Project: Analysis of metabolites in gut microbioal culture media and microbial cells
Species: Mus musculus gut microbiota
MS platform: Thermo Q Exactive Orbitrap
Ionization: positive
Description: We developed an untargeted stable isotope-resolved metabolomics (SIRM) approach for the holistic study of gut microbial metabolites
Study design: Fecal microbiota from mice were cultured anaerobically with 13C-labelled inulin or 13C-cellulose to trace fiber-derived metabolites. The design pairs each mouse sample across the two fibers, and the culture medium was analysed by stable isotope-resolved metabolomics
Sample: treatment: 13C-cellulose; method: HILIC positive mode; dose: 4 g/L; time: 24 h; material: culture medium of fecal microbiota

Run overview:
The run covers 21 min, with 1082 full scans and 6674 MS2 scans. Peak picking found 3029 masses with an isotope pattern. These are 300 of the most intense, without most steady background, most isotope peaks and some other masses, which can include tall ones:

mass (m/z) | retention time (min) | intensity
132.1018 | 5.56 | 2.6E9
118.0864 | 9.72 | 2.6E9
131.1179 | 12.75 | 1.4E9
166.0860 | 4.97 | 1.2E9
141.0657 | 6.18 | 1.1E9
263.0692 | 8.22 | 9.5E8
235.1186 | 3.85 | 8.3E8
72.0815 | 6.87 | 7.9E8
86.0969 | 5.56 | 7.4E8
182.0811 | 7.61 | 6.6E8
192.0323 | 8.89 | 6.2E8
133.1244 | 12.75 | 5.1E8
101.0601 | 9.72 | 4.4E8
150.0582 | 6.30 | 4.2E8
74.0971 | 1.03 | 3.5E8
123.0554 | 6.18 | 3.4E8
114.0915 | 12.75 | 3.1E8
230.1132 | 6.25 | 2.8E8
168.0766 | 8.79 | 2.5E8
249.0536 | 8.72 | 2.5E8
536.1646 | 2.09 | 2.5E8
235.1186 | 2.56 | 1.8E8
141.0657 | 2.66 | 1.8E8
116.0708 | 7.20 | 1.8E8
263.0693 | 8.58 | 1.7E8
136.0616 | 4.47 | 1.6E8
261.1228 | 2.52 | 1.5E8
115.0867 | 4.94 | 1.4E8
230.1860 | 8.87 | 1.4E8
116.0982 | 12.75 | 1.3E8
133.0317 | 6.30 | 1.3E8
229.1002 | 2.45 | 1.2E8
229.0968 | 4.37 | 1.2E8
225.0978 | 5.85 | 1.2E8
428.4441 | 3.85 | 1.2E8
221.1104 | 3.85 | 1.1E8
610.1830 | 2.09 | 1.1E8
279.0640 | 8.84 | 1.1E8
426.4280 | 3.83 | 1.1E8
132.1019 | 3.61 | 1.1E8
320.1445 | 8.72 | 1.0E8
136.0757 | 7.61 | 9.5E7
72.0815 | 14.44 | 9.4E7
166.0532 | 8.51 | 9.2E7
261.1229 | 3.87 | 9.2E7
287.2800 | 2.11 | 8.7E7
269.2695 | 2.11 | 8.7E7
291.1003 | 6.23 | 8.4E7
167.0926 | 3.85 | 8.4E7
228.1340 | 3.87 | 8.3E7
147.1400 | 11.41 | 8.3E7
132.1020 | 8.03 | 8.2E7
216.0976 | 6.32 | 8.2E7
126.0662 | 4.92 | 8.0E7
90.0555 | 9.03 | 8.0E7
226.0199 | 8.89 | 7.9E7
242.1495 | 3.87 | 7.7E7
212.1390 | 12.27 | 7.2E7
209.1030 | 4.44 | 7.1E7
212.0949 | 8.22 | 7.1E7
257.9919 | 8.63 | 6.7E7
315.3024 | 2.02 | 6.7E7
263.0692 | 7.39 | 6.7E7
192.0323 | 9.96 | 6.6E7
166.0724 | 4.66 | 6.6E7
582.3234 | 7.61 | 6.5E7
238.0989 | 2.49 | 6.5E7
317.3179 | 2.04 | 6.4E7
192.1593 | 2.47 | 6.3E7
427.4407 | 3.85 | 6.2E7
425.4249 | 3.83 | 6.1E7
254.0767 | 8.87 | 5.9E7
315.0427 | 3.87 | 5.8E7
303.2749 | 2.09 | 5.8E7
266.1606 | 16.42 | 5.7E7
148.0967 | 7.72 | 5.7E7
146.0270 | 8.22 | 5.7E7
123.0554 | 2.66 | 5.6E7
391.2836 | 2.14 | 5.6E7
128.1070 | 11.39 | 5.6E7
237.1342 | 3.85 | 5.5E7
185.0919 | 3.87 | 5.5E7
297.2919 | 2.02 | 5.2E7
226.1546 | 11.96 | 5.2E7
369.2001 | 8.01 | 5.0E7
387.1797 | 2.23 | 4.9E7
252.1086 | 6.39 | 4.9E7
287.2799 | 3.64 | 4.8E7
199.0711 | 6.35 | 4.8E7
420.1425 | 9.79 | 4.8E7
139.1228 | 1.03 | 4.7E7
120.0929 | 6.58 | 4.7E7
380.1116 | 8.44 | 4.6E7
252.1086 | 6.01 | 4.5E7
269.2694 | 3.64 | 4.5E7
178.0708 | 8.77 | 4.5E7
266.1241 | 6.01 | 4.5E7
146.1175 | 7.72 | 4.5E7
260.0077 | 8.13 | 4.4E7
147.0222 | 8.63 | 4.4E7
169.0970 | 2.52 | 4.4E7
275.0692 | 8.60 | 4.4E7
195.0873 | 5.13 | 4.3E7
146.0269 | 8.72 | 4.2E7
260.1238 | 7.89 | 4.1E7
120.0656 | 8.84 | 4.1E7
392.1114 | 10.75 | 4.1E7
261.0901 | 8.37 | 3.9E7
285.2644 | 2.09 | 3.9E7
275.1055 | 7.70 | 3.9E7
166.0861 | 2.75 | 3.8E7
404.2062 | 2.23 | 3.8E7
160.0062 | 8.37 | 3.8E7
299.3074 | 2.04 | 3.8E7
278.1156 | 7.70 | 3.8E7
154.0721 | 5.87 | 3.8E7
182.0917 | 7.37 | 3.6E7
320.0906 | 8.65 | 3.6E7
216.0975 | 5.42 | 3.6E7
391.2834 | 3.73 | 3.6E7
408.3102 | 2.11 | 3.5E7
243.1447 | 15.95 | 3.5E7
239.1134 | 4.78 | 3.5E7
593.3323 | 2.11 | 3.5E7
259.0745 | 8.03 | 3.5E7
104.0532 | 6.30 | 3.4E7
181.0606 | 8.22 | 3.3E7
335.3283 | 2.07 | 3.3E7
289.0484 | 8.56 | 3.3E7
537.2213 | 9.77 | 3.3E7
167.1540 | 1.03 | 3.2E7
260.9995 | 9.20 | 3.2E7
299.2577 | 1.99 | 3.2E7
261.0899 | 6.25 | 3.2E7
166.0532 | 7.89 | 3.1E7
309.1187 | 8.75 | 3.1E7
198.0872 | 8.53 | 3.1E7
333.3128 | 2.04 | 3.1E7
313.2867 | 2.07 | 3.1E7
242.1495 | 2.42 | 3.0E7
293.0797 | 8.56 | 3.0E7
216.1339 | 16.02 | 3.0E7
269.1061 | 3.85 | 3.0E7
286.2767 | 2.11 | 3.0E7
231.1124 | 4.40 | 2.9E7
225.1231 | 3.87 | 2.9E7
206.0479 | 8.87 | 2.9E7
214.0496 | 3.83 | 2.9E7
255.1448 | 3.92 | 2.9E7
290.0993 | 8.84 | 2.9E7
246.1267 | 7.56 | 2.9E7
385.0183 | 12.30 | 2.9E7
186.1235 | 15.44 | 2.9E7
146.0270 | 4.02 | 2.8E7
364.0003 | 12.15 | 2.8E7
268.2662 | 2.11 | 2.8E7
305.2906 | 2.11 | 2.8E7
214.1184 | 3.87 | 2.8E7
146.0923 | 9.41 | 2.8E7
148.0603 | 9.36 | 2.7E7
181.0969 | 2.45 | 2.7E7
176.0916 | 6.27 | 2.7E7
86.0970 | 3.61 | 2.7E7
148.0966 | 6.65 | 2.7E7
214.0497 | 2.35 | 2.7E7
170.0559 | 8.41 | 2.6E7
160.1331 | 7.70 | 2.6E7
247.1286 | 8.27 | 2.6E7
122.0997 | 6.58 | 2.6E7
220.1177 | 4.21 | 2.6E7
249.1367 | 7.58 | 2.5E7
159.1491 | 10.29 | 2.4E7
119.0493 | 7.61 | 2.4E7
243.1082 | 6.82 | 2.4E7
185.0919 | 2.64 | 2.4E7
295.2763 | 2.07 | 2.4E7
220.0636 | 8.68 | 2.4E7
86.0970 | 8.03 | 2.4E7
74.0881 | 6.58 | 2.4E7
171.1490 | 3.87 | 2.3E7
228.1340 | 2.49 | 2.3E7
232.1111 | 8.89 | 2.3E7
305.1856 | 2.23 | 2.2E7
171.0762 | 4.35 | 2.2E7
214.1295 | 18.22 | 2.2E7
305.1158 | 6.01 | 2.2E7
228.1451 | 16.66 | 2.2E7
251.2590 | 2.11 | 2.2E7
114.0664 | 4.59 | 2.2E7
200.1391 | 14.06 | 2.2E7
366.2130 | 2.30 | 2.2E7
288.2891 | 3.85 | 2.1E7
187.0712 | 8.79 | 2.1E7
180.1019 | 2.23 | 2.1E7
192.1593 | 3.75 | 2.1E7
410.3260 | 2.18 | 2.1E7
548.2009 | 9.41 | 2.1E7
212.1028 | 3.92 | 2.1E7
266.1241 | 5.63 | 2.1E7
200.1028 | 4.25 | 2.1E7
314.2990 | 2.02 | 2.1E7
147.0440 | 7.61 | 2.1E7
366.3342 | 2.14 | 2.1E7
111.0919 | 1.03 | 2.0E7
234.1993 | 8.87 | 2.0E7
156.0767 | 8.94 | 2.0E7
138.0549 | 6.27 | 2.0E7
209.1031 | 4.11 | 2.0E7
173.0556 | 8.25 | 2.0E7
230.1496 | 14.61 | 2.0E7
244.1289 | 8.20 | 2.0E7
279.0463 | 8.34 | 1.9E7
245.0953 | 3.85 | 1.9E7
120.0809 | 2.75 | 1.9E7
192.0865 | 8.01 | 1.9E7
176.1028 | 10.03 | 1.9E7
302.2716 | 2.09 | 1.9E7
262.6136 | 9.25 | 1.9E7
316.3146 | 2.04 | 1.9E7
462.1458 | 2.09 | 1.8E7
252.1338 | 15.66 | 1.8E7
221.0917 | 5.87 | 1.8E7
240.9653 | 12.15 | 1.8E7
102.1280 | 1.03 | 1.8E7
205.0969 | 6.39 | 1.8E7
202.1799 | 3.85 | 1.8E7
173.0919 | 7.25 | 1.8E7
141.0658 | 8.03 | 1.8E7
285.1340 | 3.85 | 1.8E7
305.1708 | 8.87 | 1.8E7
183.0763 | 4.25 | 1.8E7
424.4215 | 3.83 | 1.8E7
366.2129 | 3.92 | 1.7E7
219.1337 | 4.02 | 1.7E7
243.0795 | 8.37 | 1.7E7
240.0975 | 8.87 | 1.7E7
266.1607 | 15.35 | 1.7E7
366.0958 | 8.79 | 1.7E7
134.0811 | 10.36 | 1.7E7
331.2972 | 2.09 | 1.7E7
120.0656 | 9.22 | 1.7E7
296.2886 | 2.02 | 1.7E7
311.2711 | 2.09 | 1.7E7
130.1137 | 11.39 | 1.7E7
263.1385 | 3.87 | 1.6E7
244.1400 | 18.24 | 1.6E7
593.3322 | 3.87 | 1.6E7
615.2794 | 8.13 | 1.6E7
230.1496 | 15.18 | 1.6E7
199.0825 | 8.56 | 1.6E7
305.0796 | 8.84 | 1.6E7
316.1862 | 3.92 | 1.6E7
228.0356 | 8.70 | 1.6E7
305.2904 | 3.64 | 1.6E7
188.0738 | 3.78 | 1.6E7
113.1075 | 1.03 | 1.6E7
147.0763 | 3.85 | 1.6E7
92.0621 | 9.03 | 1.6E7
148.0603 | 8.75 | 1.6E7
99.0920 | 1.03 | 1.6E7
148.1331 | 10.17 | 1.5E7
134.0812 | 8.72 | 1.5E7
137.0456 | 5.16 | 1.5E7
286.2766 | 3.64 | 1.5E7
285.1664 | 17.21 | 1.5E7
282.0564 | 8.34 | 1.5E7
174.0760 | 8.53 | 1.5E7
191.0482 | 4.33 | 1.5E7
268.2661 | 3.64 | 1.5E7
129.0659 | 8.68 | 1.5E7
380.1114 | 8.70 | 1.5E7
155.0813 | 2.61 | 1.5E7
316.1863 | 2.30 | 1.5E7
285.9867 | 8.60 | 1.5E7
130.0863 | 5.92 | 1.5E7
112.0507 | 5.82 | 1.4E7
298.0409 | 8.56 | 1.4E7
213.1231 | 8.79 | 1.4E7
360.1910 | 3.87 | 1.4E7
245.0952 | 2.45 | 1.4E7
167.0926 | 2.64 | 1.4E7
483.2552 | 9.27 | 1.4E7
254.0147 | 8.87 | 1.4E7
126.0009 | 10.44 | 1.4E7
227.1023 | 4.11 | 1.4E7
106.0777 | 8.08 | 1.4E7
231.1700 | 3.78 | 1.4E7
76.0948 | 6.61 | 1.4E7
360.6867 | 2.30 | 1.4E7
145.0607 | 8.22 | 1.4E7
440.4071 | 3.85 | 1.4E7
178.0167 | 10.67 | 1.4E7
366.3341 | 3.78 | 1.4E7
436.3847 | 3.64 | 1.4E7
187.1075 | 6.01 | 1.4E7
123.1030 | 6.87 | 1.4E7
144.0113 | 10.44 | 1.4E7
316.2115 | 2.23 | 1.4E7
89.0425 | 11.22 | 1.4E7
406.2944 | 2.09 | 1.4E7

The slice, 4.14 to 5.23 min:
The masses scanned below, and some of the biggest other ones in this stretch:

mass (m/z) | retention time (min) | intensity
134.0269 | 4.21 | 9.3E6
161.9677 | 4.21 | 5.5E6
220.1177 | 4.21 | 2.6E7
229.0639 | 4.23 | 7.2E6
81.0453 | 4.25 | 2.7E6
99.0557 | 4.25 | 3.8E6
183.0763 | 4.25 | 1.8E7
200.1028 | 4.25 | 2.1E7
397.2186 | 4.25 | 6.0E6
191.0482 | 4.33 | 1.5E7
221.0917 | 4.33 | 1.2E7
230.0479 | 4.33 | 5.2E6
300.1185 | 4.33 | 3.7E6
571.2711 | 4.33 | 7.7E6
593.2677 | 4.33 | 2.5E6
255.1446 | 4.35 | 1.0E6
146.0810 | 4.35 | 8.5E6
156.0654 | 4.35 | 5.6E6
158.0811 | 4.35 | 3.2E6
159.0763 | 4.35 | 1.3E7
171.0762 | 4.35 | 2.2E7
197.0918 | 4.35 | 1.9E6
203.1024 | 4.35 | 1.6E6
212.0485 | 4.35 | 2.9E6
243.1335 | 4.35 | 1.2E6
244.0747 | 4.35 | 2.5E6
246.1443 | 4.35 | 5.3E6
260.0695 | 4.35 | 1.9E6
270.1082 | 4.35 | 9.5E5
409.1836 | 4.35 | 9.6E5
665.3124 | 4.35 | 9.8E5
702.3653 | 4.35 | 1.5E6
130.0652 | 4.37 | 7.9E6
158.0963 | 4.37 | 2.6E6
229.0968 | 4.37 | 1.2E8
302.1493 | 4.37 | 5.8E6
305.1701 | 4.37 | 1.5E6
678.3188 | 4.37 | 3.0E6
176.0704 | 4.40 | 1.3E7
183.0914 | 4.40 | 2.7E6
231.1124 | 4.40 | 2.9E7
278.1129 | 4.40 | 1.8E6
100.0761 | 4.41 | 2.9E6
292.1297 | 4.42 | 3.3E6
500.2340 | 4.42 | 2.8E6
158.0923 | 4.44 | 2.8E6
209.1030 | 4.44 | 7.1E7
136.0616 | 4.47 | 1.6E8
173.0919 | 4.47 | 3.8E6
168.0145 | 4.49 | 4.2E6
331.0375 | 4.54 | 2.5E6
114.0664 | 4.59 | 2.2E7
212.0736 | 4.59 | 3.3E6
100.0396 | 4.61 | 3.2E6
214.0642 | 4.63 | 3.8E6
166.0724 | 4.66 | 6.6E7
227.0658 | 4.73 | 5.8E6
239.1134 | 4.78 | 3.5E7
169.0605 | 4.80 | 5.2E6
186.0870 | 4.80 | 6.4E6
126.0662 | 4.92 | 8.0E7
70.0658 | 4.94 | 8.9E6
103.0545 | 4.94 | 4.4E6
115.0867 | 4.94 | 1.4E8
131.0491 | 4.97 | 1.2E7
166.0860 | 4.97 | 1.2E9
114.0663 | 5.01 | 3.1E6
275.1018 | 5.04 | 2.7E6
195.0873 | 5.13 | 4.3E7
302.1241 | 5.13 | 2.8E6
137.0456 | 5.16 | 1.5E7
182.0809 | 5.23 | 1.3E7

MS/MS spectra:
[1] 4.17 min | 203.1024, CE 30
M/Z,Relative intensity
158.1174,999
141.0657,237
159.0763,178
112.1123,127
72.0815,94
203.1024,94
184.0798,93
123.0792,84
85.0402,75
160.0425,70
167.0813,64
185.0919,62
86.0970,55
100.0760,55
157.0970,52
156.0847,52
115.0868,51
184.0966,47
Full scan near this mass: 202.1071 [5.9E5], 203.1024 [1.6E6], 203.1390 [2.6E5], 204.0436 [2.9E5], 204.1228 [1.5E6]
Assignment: Best ion formula, uncertain: C8H15N2O4+. Some main peaks are unassigned, so the spectrum may be mixed.

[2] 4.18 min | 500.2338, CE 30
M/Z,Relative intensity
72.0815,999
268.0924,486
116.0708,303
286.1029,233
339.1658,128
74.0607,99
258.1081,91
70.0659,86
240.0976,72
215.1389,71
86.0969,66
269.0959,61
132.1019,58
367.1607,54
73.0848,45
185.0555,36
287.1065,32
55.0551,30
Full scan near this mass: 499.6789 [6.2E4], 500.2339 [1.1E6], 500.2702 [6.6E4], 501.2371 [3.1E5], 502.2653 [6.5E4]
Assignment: Best ion formula, uncertain: C21H34N5O9+. Confidence 0.69.
Peaks:
70.0659 C4H8N+
72.0815 C4H10N+
74.0607 C3H8NO+
86.0969 C5H12N+
116.0708 C5H10NO2+
132.1019 C6H14NO2+
215.1389 C10H19N2O3+
240.0976 C10H14N3O4+
258.1081 C10H16N3O5+
268.0924 C11H14N3O5+
286.1029 C11H16N3O6+
367.1607 C16H23N4O6+ (loss of C5H11NO3)

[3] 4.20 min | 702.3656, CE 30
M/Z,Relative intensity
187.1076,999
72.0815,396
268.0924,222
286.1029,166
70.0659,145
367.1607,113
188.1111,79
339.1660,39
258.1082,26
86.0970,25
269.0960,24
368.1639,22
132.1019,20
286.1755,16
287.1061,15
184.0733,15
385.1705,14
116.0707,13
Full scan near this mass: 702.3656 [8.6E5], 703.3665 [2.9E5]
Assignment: By mass alone: 72.0815 C4H10N+, 70.0659 C4H8N+.

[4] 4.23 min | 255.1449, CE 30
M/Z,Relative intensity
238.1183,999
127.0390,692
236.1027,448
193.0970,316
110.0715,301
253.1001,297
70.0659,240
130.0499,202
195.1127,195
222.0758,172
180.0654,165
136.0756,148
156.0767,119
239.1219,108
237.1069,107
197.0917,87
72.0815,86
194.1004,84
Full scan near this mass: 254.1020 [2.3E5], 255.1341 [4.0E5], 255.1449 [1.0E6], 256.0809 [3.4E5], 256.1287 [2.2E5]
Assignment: Likely formula C11H18N4O3 ([M+H]+, ion C11H19N4O3+). Confidence 0.78.
Peaks:
70.0659 C4H8N+ (loss of C7H11N3O3)
72.0815 C4H10N+ (loss of C7H9N3O3)
110.0715 C5H8N3+ (loss of C6H11NO3)
127.0390 C6H7O3+ (loss of C5H12N4)
130.0499 C5H8NO3+ (loss of C6H11N3)
136.0756 C8H10NO+ (loss of C3H9N3O2)
156.0767 C6H10N3O2+ (loss of C5H9NO)
180.0654 C9H10NO3+ (loss of C2H9N3)
193.0970 C10H13N2O2+ (loss of CH6N2O)
195.1127 C10H15N2O2+ (loss of CH4N2O)
197.0917 C9H13N2O3+ (loss of C2H6N2)
238.1183 C11H16N3O3+ (loss of NH3)

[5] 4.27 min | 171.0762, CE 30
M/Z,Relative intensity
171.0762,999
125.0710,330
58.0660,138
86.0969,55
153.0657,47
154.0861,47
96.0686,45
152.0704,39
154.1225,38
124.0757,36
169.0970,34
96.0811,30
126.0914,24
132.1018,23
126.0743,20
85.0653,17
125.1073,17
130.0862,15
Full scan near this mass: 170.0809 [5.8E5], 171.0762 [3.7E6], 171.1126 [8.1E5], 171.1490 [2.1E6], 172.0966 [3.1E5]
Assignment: Likely formula C7H10N2O3 ([M+H]+, ion C7H11N2O3+). Confidence 0.93.
Peaks:
58.0660 C3H8N+ (loss of C4H3NO3)
85.0653 C5H9O+ (loss of C2H2N2O2)
96.0811 C6H10N+ (loss of CHNO3)
125.0710 C6H9N2O+ (loss of CH2O2)
153.0657 C7H9N2O2+ (loss of H2O)
171.0762 precursor
Chance of each structure for C7H10N2O3 [M+H]+:
29% 1-methyl-5-imidazolelactic acid, Cn1cncc1CC(O)C(=O)O
71% not listed

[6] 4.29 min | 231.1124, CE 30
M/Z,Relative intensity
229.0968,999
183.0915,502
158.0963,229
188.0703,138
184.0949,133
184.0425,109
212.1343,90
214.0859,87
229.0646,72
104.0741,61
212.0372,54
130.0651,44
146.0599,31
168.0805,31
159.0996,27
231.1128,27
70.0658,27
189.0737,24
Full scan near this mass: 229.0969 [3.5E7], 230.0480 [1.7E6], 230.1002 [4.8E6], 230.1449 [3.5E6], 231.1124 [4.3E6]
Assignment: Ion formula C13H15N2O2+; adduct and structure open.

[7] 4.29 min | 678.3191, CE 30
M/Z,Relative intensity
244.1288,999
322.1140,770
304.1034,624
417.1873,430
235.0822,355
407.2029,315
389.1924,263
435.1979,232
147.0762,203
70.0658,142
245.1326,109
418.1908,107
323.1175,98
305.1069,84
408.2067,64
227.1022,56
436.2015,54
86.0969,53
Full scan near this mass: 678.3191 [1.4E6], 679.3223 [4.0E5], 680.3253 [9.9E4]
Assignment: Best ion formula, uncertain: C29H44N9O10+. Confidence 0.61.
Peaks:
70.0658 C4H8N+
86.0969 C5H12N+
147.0762 C5H11N2O3+
227.1022 C10H15N2O4+
244.1288 C10H18N3O4+

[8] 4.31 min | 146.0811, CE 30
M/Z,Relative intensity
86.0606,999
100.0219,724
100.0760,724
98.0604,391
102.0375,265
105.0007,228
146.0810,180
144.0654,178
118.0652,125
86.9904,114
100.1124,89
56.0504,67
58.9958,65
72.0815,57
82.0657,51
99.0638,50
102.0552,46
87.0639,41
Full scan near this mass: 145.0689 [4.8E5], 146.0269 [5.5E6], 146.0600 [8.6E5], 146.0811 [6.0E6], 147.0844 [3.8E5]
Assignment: Ion formula C6H12NO3+; adduct and structure open. Confidence 0.99.
Peaks:
56.0504 C3H6N+ (loss of C3H6O3)
72.0815 C4H10N+ (loss of C2H2O3)
82.0657 C5H8N+ (loss of CH2O2 + H2O)
86.0606 C4H8NO+ (loss of C2H4O2)
98.0604 C5H8NO+ (loss of CH4O2)
100.0760 C5H10NO+ (loss of CH2O2)
102.0552 C4H8NO2+ (loss of C2H4O)
146.0810 precursor

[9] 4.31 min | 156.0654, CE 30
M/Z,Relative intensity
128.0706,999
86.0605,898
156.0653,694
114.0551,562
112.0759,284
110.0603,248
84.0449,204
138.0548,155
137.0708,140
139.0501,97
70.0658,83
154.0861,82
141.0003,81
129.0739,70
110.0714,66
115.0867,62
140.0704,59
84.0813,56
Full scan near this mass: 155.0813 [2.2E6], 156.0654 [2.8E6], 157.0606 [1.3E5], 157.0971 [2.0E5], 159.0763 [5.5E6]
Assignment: Ion formula C7H10NO3+; adduct and structure open. Confidence 1.00.
Peaks:
70.0658 C4H8N+ (loss of C3H2O3)
84.0449 C4H6NO+ (loss of C3H4O2)
84.0813 C5H10N+ (loss of C2O3)
86.0605 C4H8NO+ (loss of C3H2O2)
110.0603 C6H8NO+ (loss of CH2O2)
112.0759 C6H10NO+ (loss of CO2)
114.0551 C5H8NO2+ (loss of C2H2O)
128.0706 C6H10NO2+ (loss of CO)
138.0548 C7H8NO2+ (loss of H2O)
156.0653 precursor

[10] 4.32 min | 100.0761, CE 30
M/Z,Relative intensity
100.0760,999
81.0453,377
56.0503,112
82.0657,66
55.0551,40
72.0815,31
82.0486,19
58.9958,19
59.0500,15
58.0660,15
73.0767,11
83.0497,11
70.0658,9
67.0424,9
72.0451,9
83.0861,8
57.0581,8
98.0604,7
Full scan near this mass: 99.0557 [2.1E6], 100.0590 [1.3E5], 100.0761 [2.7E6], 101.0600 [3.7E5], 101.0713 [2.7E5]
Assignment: Likely formula C5H9NO ([M+H]+, ion C5H10NO+).

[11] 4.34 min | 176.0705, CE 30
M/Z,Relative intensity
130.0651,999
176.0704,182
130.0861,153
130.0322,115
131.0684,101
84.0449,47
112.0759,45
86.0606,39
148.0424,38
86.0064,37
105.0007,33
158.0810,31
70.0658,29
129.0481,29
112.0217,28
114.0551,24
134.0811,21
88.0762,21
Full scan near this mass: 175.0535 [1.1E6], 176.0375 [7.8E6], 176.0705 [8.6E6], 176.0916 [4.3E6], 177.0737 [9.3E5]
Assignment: Likely formula C10H9NO2 ([M+H]+, ion C10H10NO2+). Confidence 0.90. The spectrum may be mixed.
Peaks:
84.0449 C4H6NO+ (loss of C6H4O)
130.0651 C9H8N+ (loss of CH2O2)
176.0704 precursor

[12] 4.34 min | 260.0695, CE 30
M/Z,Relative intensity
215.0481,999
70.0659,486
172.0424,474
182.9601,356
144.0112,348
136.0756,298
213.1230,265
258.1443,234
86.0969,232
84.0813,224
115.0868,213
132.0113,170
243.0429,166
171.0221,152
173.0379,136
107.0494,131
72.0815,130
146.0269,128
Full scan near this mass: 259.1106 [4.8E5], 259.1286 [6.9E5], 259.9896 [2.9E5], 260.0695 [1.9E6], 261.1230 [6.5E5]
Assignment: Formula only (level 4): C9H13N3O4S, [M+H]+.
Peaks:
70.0659 C4H8N+ (loss of C5H6N2O4S)
72.0815 C4H10N+ (loss of C5H4N2O4S)
84.0813 C5H10N+ (loss of C4H4N2O4S)
86.0969 C5H12N+ (loss of C4H2N2O4S)
107.0494 C7H7O+ (loss of C2H7N3O3S)
115.0868 C5H11N2O+ (loss of C4H3NO3S)
132.0113 C4H6NO2S+ (loss of C5H8N2O2)
136.0756 C8H10NO+ (loss of CH4N2O3S)
144.0112 C5H6NO2S+ (loss of C4H8N2O2)
146.0269 C5H8NO2S+ (loss of C4H6N2O2)
171.0221 C6H7N2O2S+ (loss of C3H7NO2)
172.0424 C7H10NO2S+ (loss of C2H4N2O2)
173.0379 C6H9N2O2S+ (loss of C3H5NO2)
215.0481 C8H11N2O3S+ (loss of CH3NO)
243.0429 C9H11N2O4S+ (loss of NH3)

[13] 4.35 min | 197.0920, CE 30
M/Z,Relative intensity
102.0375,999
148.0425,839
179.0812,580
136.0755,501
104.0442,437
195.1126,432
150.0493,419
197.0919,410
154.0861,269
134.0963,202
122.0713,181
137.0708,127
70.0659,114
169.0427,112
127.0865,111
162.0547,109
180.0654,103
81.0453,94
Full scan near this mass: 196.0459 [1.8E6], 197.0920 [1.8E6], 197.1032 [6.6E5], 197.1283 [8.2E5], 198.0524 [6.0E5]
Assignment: Best ion formula, uncertain: C9H13N2O3+. The spectrum may be mixed.

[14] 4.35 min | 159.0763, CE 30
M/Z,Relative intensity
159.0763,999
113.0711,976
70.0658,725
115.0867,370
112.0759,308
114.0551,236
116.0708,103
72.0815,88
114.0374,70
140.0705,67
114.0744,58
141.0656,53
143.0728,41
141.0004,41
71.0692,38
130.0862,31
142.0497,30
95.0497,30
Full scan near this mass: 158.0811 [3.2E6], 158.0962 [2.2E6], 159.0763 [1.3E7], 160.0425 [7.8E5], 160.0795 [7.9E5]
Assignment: Likely formula C6H10N2O3 ([M+H]+, ion C6H11N2O3+). Confidence 0.84.
Peaks:
70.0658 C4H8N+ (loss of C2H3NO3)
72.0815 C4H10N+ (loss of C2HNO3)
113.0711 C5H9N2O+ (loss of CH2O2)
114.0551 C5H8NO2+ (loss of CH3NO)
115.0867 C5H11N2O+ (loss of CO2)
116.0708 C5H10NO2+ (loss of HNCO)
141.0656 C6H9N2O2+ (loss of H2O)
159.0763 precursor

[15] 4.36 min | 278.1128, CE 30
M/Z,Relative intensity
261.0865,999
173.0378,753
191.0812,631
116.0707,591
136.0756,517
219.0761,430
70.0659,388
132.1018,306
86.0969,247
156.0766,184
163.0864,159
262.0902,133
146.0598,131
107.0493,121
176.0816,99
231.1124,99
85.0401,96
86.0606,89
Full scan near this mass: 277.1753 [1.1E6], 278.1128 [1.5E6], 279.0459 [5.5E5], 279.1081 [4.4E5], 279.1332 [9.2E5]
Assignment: Likely formula C13H15N3O4 ([M+H]+, ion C13H16N3O4+). Confidence 0.95. Class: Carboxylic acids and derivatives.
Peaks:
70.0659 C4H8N+
85.0401 C3H5N2O+ (loss of C10H11NO3)
86.0606 C4H8NO+ (loss of C9H8N2O3)
86.0969 C5H12N+ (loss of C8H4N2O4)
107.0493 C7H7O+ (loss of C6H9N3O3)
116.0707 C5H10NO2+ (loss of C8H6N2O2)
136.0756 C8H10NO+ (loss of C5H6N2O3)
146.0598 C9H8NO+ (loss of C4H8N2O3)
156.0766 C6H10N3O2+ (loss of C7H6O2)
163.0864 C9H11N2O+ (loss of C4H5NO3)
176.0816 C9H10N3O+ (loss of C4H6O3)
191.0812 C10H11N2O2+ (loss of C3H5NO2)
219.0761 C11H11N2O3+ (loss of C2H5NO)
261.0865 C13H13N2O4+ (loss of NH3)
Chance of each structure for C13H15N3O4 [M+H]+:
16% NC(=O)CC1NC(=O)C(Cc2ccc(O)cc2)NC1=O (in silico)
84% not listed

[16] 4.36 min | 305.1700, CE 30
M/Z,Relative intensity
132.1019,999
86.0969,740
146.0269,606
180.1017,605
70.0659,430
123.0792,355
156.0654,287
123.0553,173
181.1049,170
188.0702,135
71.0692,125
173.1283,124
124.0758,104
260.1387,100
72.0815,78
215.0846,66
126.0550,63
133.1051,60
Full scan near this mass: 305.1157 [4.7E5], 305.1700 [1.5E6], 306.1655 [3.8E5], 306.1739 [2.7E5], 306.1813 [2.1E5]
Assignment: Mass differences fit C5H8O4 to 173.1283. By mass alone: 86.0969 C5H12N+, 72.0815 C4H10N+, 70.0659 C4H8N+.

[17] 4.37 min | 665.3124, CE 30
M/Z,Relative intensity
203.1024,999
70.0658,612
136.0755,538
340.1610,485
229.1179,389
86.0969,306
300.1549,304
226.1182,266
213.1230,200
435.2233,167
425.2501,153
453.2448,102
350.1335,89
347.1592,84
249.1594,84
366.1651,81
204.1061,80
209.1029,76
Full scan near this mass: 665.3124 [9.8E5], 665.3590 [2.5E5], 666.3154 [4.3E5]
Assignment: By mass alone: 86.0969 C5H12N+, 70.0658 C4H8N+.

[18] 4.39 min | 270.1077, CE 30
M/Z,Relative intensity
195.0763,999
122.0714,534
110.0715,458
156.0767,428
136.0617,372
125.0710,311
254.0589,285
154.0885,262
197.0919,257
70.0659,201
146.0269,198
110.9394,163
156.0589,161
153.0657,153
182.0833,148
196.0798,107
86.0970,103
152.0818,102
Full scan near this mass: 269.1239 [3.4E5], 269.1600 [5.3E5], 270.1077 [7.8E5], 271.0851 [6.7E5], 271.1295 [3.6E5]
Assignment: Mass differences fit C2H5NO2 to 195.0763. Ranked ion formulas (unconfirmed): C11H16N3O5+ 0.79. If right, neutral C11H15N3O5, [M+H]+. Under C11H16N3O5+: fragments: 197.0919 C9H13N2O3+, 195.0763 C9H11N2O3+, 156.0767 C6H10N3O2+, 153.0657 C7H9N2O2+, 152.0818 C7H10N3O+, 125.0710 C6H9N2O+, 122.0714 C6H8N3+, 110.0715 C5H8N3+, 86.0970 C5H12N+, 70.0659 C4H8N+.

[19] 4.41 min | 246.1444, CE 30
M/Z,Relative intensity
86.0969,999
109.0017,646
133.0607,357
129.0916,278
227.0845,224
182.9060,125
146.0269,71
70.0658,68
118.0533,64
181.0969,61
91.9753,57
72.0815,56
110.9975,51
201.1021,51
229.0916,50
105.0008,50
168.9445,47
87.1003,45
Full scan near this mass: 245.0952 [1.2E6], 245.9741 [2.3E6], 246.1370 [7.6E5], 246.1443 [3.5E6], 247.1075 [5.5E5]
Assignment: Likely formula C10H19N3O4 ([M+H]+, ion C10H20N3O4+). Confidence 0.93.
Peaks:
70.0658 C4H8N+ (loss of C6H12N2O4)
72.0815 C4H10N+ (loss of C6H10N2O4)
86.0969 C5H12N+ (loss of C5H8N2O4)
129.0916 C7H13O2+ (loss of C3H7N3O2)
133.0607 C4H9N2O3+ (loss of C6H11NO)
181.0969 C9H13N2O2+

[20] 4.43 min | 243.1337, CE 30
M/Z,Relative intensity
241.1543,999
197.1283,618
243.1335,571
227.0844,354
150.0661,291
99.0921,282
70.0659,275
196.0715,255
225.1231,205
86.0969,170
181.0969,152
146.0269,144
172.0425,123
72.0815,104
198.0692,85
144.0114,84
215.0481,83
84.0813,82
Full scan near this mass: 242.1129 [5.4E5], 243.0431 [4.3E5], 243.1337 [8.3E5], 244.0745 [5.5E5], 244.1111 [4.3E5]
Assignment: Likely formula C11H18N2O4 ([M+H]+, ion C11H19N2O4+).

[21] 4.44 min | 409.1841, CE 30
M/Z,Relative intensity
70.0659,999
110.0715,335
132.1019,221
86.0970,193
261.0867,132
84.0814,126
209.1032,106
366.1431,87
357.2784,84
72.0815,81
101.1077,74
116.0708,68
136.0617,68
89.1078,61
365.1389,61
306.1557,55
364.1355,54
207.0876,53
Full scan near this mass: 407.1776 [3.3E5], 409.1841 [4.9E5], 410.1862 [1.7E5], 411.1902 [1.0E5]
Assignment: By mass alone: 116.0708 C5H10NO2+, 101.1077 C5H13N2+, 89.1078 C4H13N2+, 86.0970 C5H12N+, 84.0814 C5H10N+, 72.0815 C4H10N+, 70.0659 C4H8N+.

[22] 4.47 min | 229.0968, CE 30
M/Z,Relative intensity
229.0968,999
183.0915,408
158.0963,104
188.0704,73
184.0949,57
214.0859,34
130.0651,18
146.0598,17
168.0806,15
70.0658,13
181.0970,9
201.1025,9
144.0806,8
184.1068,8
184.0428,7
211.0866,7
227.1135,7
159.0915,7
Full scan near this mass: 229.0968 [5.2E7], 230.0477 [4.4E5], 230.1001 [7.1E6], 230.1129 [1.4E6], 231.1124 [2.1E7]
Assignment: [M+H]+ of C13H12N2O2; best candidate, uncertain: CC1=NC(C(=O)O)Cc2c1[nH]c1ccccc21. Confidence 0.56.
Peaks:
130.0651 C9H8N+ (loss of C4H5NO2)
146.0598 C9H8NO+ (loss of C4H5NO)
158.0963 C11H12N+ (loss of C2HNO2)
183.0915 C12H11N2+ (loss of CH2O2)
188.0704 C11H10NO2+ (loss of C2H3N)
229.0968 precursor
Chance of each structure for C13H12N2O2 [M+H]+:
56% CC1=NC(C(=O)O)Cc2c1[nH]c1ccccc21
44% not listed

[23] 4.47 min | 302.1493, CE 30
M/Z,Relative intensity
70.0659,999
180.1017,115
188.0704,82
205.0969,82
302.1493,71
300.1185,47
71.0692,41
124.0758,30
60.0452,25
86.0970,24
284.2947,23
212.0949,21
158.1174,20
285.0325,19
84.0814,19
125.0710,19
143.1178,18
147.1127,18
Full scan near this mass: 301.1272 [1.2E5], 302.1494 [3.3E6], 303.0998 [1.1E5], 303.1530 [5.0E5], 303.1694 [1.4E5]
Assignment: Likely formula C16H19N3O3 ([M+H]+, ion C16H20N3O3+). Confidence 0.99. Class: Carboxylic acids and derivatives.
Peaks:
70.0659 C4H8N+
180.1017 C10H14NO2+ (loss of C6H6N2O)
188.0704 C11H10NO2+ (loss of C5H10N2O)
205.0969 C11H13N2O2+ (loss of C5H7NO)
302.1493 precursor
Chance of each structure for C16H19N3O3 [M+H]+:
50% prolyltryptophan, O=C(O)C(Cc1c[nH]c2ccccc12)NC(=O)C1CCCN1
50% not listed

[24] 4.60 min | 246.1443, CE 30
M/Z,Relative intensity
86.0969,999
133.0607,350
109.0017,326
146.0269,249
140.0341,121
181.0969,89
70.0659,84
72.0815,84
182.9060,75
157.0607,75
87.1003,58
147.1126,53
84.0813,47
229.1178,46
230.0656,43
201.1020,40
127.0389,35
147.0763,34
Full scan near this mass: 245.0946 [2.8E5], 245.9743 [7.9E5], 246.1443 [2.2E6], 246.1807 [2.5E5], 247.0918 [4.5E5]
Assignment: Likely formula C10H19N3O4 ([M+H]+, ion C10H20N3O4+). Confidence 0.95.
Peaks:
70.0659 C4H8N+ (loss of C6H12N2O4)
72.0815 C4H10N+ (loss of C6H10N2O4)
84.0813 C5H10N+ (loss of C5H10N2O4)
86.0969 C5H12N+ (loss of C5H8N2O4)
133.0607 C4H9N2O3+ (loss of C6H11NO)
147.1126 C6H15N2O2+ (loss of C4H5NO2)
157.0607 C6H9N2O3+ (loss of C4H11NO)
181.0969 C9H13N2O2+
229.1178 C10H17N2O4+ (loss of NH3)

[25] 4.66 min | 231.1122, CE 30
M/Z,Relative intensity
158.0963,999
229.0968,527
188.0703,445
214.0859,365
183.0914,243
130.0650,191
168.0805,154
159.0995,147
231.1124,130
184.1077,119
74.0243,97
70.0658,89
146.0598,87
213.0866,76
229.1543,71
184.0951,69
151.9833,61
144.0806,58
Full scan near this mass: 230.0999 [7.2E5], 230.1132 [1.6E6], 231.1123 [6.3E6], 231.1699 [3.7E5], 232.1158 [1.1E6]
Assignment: Formula C13H14N2O2, ion [M+H]+. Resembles Tetrahydroharman-3-carboxylic acid (CC1NC(C(=O)O)Cc2c1[nH]c1ccccc21) but not peak for peak; possibly an isomer.
Peaks:
74.0243 C2H4NO2+ (loss of C11H11N)
130.0650 C9H8N+ (loss of C4H7NO2)
144.0806 C10H10N+ (loss of C3H5NO2)
146.0598 C9H8NO+ (loss of C4H7NO)
158.0963 C11H12N+ (loss of C2H3NO2)
168.0805 C12H10N+ (loss of CH5NO2)
188.0703 C11H10NO2+ (loss of C2H5N)
214.0859 C13H12NO2+ (loss of NH3)
231.1124 precursor

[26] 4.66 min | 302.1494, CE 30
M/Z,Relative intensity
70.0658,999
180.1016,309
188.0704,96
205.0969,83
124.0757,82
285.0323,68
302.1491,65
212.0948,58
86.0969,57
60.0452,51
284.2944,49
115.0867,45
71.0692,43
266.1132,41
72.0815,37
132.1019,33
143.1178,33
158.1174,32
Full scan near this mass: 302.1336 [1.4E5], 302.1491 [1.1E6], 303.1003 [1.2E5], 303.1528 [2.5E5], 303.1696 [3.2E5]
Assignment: Likely formula C16H19N3O3 ([M+H]+, ion C16H20N3O3+). Confidence 0.99.
Peaks:
60.0452 C2H6NO+
70.0658 C4H8N+
86.0969 C5H12N+
115.0867 C5H11N2O+ (loss of C11H9NO2)
124.0757 C7H10NO+ (loss of C9H10N2O2)
180.1016 C10H14NO2+ (loss of C6H6N2O)
188.0704 C11H10NO2+ (loss of C5H10N2O)
205.0969 C11H13N2O2+ (loss of C5H7NO)
302.1491 precursor
Chance of each structure for C16H19N3O3 [M+H]+:
50% prolyltryptophan, O=C(O)C(Cc1c[nH]c2ccccc12)NC(=O)C1CCCN1
50% not listed

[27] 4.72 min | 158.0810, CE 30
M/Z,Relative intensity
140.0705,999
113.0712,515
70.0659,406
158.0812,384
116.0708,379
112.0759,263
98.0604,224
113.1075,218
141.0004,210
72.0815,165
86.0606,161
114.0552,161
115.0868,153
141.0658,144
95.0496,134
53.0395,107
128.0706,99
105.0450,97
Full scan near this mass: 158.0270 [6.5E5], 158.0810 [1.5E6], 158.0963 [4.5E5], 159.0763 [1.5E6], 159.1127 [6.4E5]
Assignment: Likely formula C7H11NO3 ([M+H]+, ion C7H12NO3+). Confidence 0.94.
Peaks:
53.0395 C4H5+ (loss of C3H7NO3)
70.0659 C4H8N+ (loss of C3H4O3)
72.0815 C4H10N+ (loss of C3H2O3)
86.0606 C4H8NO+ (loss of C3H4O2)
95.0496 C6H7O+ (loss of CH5NO2)
98.0604 C5H8NO+ (loss of C2H4O2)
112.0759 C6H10NO+ (loss of CH2O2)
114.0552 C5H8NO2+ (loss of C2H4O)
116.0708 C5H10NO2+ (loss of C2H2O)
128.0706 C6H10NO2+ (loss of CH2O)
140.0705 C7H10NO2+ (loss of H2O)
158.0812 precursor

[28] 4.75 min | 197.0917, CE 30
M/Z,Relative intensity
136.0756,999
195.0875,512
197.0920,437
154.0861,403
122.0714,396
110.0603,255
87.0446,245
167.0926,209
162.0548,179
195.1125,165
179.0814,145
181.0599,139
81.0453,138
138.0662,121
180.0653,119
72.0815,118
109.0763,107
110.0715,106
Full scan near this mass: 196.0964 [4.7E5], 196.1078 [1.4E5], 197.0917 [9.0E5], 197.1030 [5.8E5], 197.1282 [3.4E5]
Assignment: Ion formula C9H13N2O3+; adduct and structure open. Confidence 0.93.
Peaks:
72.0815 C4H10N+ (loss of C5H3NO3)
81.0453 C4H5N2+ (loss of C5H8O3)
87.0446 C4H7O2+ (loss of C5H6N2O)
109.0763 C6H9N2+ (loss of C3H4O3)
110.0603 C6H8NO+ (loss of C3H5NO2)
136.0756 C8H10NO+ (loss of CH3NO2)
154.0861 C8H12NO2+ (loss of HNCO)
162.0548 C9H8NO2+ (loss of H2O + NH3)
179.0814 C9H11N2O2+ (loss of H2O)
180.0653 C9H10NO3+ (loss of NH3)
197.0920 precursor

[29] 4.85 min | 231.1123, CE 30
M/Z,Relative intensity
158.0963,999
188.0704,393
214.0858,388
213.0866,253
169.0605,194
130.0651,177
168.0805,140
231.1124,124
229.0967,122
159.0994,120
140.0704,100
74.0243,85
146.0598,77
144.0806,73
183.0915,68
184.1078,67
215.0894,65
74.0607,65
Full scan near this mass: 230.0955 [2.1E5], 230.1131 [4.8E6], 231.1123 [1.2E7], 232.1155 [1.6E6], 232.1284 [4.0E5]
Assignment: [M+H]+ of C13H14N2O2. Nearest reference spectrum Tetrahydroharman-3-carboxylic acid, CC1NC(C(=O)O)Cc2c1[nH]c1ccccc21; the fit is partial, so an isomer is as likely.
Peaks:
74.0243 C2H4NO2+ (loss of C11H11N)
130.0651 C9H8N+ (loss of C4H7NO2)
144.0806 C10H10N+ (loss of C3H5NO2)
146.0598 C9H8NO+ (loss of C4H7NO)
158.0963 C11H12N+ (loss of C2H3NO2)
168.0805 C12H10N+ (loss of CH5NO2)
188.0704 C11H10NO2+ (loss of C2H5N)
214.0858 C13H12NO2+ (loss of NH3)
231.1124 precursor

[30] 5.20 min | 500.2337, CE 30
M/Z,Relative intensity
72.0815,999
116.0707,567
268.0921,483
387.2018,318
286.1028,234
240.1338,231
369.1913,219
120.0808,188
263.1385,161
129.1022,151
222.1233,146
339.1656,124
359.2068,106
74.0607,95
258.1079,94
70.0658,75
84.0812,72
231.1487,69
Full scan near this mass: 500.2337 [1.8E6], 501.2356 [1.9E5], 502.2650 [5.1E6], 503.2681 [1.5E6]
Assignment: Best ion formula, uncertain: C21H34N5O9+. Confidence 0.69.
Peaks:
70.0658 C4H8N+
72.0815 C4H10N+
74.0607 C3H8NO+
84.0812 C5H10N+
116.0707 C5H10NO2+
120.0808 C8H10N+
129.1022 C6H13N2O+
222.1233 C11H16N3O2+
231.1487 C14H19N2O+
240.1338 C11H18N3O3+
258.1079 C10H16N3O5+
268.0921 C11H14N3O5+
286.1028 C11H16N3O6+

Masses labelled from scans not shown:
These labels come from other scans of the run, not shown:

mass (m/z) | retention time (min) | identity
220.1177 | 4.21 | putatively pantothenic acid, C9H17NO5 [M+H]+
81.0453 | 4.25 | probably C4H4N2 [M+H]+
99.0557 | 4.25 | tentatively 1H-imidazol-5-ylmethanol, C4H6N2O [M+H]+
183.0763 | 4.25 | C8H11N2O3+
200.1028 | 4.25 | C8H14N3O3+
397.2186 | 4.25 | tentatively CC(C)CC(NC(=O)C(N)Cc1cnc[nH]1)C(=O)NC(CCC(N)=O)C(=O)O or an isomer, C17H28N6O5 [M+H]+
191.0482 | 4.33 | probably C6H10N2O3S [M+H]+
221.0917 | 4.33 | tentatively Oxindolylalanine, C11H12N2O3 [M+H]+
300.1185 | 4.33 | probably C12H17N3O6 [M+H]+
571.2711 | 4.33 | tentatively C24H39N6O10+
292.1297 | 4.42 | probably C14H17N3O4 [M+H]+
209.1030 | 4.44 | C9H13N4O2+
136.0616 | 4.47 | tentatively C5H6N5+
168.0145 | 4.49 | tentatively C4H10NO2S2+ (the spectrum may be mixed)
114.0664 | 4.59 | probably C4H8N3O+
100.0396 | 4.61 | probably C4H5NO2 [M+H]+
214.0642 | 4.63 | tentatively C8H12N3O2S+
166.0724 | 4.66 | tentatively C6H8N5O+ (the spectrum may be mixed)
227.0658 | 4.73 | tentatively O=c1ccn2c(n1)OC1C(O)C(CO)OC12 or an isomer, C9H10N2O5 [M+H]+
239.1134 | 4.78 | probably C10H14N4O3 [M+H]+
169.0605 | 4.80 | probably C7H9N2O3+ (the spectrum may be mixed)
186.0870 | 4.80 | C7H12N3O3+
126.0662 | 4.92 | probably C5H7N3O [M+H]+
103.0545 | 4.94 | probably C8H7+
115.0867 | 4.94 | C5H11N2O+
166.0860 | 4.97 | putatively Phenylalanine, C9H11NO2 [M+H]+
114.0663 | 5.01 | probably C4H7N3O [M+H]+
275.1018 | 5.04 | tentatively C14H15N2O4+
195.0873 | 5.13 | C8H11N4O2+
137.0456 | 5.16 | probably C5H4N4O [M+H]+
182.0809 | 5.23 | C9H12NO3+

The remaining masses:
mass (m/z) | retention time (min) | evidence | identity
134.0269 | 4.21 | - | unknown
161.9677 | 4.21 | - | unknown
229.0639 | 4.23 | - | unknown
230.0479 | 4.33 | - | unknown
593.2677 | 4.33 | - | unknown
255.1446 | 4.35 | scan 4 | probably C11H18N4O3 [M+H]+
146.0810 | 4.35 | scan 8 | C6H12NO3+
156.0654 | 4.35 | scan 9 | C7H10NO3+
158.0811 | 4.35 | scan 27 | probably C7H11NO3 [M+H]+
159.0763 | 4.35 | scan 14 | probably C6H10N2O3 [M+H]+
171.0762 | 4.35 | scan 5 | probably C7H10N2O3 [M+H]+
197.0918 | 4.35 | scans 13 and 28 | tentatively C9H13N2O3+ (the spectrum may be mixed)
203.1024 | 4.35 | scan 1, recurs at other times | tentatively C8H15N2O4+ (the spectrum may be mixed) (perhaps background, or a peak's tail)
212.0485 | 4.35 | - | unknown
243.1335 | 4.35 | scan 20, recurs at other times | probably C11H18N2O4 [M+H]+ (perhaps background, or a peak's tail)
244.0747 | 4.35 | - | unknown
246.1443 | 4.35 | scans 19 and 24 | probably C10H19N3O4 [M+H]+
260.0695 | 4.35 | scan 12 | probably C9H13N3O4S [M+H]+
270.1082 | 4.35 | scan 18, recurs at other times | unknown (perhaps background, or a peak's tail)
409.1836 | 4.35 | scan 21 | unknown
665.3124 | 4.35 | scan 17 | unknown
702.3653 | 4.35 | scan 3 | unknown
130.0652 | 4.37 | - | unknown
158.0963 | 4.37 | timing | probably an in-source fragment of the molecule that gives 229.0968 (tentatively CC1=NC(C(=O)O)Cc2c1[nH]c1ccccc21)
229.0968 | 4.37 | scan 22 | tentatively CC1=NC(C(=O)O)Cc2c1[nH]c1ccccc21, C13H12N2O2 [M+H]+
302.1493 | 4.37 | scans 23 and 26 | probably C16H19N3O3 [M+H]+
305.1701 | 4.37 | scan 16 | unknown
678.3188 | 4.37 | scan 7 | tentatively C29H44N9O10+
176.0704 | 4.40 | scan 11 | probably C10H9NO2 [M+H]+ (the spectrum may be mixed)
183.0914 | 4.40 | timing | probably an in-source fragment of the molecule that gives 229.0968 (tentatively CC1=NC(C(=O)O)Cc2c1[nH]c1ccccc21)
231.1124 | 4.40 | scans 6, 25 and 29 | tentatively Tetrahydroharman-3-carboxylic acid or an isomer, C13H14N2O2 [M+H]+
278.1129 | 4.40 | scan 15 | probably C13H15N3O4 [M+H]+
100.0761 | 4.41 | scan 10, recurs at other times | probably C5H9NO [M+H]+ (perhaps background, or a peak's tail)
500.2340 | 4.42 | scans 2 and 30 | tentatively C21H34N5O9+
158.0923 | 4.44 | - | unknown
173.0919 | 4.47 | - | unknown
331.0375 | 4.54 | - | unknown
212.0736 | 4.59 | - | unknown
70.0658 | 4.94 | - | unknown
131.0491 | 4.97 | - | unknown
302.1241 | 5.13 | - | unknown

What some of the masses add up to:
- At 4.37 min, 3 masses probably come from one molecule, tentatively CC1=NC(C(=O)O)Cc2c1[nH]c1ccccc21 (C13H12N2O2): 229.0968 [M+H]+, 158.0963 fragment and 183.0914 fragment.